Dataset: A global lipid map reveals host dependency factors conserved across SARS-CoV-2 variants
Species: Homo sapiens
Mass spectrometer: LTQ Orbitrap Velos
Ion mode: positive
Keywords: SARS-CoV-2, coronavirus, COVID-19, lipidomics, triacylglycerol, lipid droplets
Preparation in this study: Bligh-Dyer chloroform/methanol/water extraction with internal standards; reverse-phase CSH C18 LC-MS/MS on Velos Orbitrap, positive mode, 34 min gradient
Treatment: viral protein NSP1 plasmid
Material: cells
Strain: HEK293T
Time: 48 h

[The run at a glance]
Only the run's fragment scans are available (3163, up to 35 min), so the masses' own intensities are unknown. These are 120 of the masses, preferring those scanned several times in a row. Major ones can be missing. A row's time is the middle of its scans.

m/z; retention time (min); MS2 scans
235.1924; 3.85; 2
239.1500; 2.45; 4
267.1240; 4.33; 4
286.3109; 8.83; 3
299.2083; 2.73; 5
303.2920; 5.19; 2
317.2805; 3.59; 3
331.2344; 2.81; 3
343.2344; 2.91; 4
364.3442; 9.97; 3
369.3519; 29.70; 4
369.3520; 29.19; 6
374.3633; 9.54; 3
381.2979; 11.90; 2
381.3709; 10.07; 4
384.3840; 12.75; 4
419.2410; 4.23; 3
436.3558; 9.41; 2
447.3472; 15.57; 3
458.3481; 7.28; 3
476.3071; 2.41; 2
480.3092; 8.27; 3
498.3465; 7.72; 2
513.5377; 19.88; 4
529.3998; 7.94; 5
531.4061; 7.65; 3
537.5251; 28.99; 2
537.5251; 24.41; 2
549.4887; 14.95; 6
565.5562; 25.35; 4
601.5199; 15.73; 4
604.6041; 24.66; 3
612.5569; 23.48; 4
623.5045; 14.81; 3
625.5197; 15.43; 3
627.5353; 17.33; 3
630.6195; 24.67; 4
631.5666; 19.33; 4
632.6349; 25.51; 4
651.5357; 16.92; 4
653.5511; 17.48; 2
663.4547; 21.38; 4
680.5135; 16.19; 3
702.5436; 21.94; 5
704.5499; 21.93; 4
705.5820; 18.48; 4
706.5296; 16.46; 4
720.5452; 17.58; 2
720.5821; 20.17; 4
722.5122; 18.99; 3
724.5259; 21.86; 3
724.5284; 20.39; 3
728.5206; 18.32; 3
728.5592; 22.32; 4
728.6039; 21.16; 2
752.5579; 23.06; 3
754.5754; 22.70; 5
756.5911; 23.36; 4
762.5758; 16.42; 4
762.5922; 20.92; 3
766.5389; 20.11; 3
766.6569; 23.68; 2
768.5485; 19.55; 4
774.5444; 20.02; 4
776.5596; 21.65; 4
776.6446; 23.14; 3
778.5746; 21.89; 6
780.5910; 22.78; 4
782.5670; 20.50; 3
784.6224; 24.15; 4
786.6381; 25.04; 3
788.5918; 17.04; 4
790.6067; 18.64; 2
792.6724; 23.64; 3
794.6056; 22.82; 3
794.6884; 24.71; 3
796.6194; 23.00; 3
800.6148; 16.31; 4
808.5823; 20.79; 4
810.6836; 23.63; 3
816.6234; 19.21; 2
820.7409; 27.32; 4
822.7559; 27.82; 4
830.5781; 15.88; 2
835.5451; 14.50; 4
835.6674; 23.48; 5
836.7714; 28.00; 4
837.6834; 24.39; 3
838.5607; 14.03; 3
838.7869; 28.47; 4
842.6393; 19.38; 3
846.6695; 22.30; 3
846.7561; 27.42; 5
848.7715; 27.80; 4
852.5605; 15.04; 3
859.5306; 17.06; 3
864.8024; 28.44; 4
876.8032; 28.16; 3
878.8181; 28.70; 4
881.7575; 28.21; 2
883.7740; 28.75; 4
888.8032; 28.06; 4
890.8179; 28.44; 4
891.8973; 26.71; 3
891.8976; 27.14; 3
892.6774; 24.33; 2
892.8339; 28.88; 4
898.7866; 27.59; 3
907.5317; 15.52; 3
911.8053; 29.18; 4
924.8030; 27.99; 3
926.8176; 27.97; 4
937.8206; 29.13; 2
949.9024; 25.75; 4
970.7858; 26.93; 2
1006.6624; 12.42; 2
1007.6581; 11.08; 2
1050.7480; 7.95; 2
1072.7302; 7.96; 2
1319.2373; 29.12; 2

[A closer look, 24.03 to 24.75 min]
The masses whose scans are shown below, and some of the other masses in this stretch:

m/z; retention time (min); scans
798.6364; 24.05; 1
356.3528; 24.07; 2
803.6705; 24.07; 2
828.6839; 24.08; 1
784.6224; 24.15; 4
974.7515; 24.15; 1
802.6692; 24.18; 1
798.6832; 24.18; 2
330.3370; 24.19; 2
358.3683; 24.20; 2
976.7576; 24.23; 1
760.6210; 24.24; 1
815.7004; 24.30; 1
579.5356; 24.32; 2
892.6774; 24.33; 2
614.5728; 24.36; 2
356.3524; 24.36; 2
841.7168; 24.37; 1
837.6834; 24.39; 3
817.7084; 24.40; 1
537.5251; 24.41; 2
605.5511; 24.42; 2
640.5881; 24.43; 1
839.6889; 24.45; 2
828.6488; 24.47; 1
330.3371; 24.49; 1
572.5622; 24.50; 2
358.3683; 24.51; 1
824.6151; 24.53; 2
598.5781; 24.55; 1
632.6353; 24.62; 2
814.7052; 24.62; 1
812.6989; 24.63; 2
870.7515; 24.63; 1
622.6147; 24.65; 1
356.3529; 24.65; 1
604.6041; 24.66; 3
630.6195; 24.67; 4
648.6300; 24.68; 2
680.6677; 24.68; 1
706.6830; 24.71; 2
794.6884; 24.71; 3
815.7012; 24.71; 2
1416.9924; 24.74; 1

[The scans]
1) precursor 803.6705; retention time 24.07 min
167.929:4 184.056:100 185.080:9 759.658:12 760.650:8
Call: Ion formula probably C46H93NO7P+. The selected precursor is its M+1 isotope peak.

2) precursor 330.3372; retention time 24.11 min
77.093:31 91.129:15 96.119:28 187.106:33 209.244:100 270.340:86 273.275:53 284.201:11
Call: Ion formula probably C20H44NO2+. Much of the strong signal is not assigned to this ion.

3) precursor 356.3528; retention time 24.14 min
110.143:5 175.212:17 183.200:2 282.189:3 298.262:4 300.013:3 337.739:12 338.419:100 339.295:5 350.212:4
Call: Ion formula probably C22H46NO2+. Much of the strong signal is not assigned to this ion.

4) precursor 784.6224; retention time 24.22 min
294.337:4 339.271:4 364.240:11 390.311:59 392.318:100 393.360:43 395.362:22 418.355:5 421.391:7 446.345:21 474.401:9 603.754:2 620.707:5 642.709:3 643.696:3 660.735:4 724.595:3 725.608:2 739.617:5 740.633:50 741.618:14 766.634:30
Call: Ion formula probably C45H87NO7P+. A better scan would help confirm this.

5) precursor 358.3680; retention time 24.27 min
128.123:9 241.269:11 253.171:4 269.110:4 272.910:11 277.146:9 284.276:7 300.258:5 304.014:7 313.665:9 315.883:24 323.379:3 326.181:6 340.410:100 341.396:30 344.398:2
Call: The ion is C22H48NO2+. A better scan would help confirm this. Much of the strong signal is not assigned to this ion.

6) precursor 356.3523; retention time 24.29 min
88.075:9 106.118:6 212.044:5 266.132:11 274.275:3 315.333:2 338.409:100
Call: The ion is C22H46NO2+. A better scan would help confirm this. Much of the strong signal is not assigned to this ion.

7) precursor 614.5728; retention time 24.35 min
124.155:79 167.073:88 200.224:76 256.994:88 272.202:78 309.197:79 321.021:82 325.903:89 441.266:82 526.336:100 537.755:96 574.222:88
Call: Ion formula probably C37H76NO5+. A better scan would help confirm this.

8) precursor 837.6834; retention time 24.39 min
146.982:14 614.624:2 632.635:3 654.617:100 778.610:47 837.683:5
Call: Probably SM 42:1;O2, C47H95N2O6P, as [M+Na]+.
Peak formulas, by exact mass: 146.982 = C2H5NaO4P+; 654.617 = C42H81NNaO2+ loss of C5H14NO4P; 778.610 = C44H86NNaO6P+ loss of C3H9N; 837.683 = precursor

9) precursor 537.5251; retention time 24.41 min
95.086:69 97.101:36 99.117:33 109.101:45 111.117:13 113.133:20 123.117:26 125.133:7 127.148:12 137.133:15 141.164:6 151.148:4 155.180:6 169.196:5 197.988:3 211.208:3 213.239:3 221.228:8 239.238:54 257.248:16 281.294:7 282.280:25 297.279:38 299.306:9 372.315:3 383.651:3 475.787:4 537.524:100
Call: Tentative formulas, best first: C35H69O3+ 0.83. The first would be C35H68O3 as [M+H]+. Under C35H69O3+: fragments: 297.279 C19H37O2+, 257.248 C16H33O2+, 239.238 C16H31O+, 169.196 C12H25+, 155.180 C11H23+, 151.148 C11H19+, 141.164 C10H21+, 137.133 C10H17+, 127.148 C9H19+, 125.133 C9H17+, 123.117 C9H15+, 113.133 C8H17+, 111.117 C8H15+, 109.101 C8H13+, 99.117 C7H15+, 97.101 C7H13+, 95.086 C7H11+.

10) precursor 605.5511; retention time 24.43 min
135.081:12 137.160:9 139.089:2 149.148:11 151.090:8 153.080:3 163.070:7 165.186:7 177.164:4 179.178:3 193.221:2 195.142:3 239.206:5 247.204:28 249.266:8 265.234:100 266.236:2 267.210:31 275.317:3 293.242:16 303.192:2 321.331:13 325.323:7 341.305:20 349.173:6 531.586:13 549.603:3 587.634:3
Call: Ion formula probably C39H73O4+. Much of the strong signal is not assigned to this ion.

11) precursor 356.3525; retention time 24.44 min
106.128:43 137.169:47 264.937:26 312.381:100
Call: The ion is C22H46NO2+. Much of the strong signal is not assigned to this ion.

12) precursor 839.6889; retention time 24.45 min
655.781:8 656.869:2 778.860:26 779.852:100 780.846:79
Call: Ion formula probably C47H95N2NaO6P+. The selected precursor is its M+2 isotope peak.

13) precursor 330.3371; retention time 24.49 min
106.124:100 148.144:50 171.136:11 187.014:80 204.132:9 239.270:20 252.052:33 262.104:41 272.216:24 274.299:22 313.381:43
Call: Ion formula probably C20H44NO2+. Much of the strong signal is not assigned to this ion.

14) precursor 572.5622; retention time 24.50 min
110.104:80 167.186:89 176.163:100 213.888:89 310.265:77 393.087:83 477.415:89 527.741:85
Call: Ion formula probably C35H74NO4+. A better scan would help confirm this.

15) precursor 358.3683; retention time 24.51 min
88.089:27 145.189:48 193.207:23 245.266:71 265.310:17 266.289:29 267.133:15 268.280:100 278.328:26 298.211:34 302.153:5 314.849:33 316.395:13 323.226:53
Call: Ion formula probably C22H48NO2+.

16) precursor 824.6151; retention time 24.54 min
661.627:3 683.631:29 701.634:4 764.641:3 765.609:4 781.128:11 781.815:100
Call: The ion is C45H88NNaO8P+. A better scan would help confirm this. Much of the strong signal is not assigned to this ion.

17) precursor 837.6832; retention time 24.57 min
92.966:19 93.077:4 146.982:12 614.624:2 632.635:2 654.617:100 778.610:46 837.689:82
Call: Probably SM 42:1;O2, C47H95N2O6P, as [M+Na]+.
Peak formulas, by exact mass: 146.982 = C2H5NaO4P+; 654.617 = C42H81NNaO2+ loss of C5H14NO4P; 778.610 = C44H86NNaO6P+ loss of C3H9N; 837.689 = precursor

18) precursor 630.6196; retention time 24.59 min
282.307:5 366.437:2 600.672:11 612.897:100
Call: Reads as inorganic or metal-containing ion.

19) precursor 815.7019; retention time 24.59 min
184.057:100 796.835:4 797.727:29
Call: Ion formula probably C47H96N2O6P+. Much of the strong signal is not assigned to this ion.

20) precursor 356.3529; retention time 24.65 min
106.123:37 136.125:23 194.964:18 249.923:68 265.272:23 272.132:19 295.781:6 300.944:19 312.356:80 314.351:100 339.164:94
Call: Ion formula probably C22H46NO2+. Much of the strong signal is not assigned to this ion.

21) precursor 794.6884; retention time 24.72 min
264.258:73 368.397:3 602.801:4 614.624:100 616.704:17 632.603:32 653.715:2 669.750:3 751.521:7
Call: The ion is C48H92NO7+. A better scan would help confirm this.

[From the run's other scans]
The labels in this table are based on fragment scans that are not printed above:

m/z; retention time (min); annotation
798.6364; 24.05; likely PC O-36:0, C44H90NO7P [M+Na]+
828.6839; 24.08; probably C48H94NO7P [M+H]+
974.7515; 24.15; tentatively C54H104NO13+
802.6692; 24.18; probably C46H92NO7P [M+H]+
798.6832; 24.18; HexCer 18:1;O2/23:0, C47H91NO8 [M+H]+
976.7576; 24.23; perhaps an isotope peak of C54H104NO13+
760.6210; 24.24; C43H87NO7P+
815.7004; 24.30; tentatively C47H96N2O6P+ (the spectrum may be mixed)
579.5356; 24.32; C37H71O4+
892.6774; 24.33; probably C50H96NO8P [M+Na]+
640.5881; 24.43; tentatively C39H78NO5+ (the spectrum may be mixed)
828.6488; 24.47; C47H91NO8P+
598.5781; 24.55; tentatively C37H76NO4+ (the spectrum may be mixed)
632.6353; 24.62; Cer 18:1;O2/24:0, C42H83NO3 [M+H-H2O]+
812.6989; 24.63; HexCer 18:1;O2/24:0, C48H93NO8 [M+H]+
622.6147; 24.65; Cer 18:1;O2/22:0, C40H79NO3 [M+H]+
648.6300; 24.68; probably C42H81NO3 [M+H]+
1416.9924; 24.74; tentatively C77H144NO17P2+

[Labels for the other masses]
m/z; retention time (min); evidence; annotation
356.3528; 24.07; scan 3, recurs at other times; tentatively C22H46NO2+ (the spectrum may be mixed) (perhaps background, or a peak's tail)
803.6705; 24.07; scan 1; perhaps an isotope peak of C46H93NO7P+
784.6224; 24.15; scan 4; tentatively C45H87NO7P+
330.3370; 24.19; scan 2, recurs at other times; tentatively C20H44NO2+ (the spectrum may be mixed) (perhaps background, or a peak's tail)
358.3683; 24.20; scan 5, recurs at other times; probably C22H48NO2+ (the spectrum may be mixed) (perhaps background, or a peak's tail)
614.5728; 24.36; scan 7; tentatively C37H76NO5+
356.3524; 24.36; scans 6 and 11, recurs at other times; probably C22H46NO2+ (the spectrum may be mixed) (perhaps background, or a peak's tail)
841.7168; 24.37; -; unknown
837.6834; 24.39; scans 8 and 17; likely SM 42:1;O2, C47H95N2O6P [M+Na]+
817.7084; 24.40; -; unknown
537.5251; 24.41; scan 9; unknown
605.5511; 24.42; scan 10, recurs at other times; tentatively C39H73O4+ (the spectrum may be mixed) (perhaps background, or a peak's tail)
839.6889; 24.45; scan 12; perhaps an isotope peak of C47H95N2NaO6P+
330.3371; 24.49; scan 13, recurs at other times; tentatively C20H44NO2+ (the spectrum may be mixed) (perhaps background, or a peak's tail)
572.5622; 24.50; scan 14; tentatively C35H74NO4+
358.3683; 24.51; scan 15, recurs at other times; tentatively C22H48NO2+ (perhaps background, or a peak's tail)
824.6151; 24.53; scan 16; probably C45H88NNaO8P+ (the spectrum may be mixed)
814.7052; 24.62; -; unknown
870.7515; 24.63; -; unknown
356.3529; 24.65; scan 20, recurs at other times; tentatively C22H46NO2+ (the spectrum may be mixed) (perhaps background, or a peak's tail)
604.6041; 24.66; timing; probably [M+H-H2O]+ of the molecule that gives 622.6147 (Cer 18:1;O2/22:0)
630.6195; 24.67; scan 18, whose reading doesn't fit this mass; unknown
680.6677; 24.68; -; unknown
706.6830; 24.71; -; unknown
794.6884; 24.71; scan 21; probably C48H92NO7+
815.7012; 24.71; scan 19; tentatively C47H96N2O6P+ (the spectrum may be mixed)

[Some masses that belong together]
- At 24.65 min, 2 masses probably come from one molecule, Cer 18:1;O2/22:0 (C40H79NO3): 622.6147 [M+H]+ and 604.6041 [M+H-H2O]+.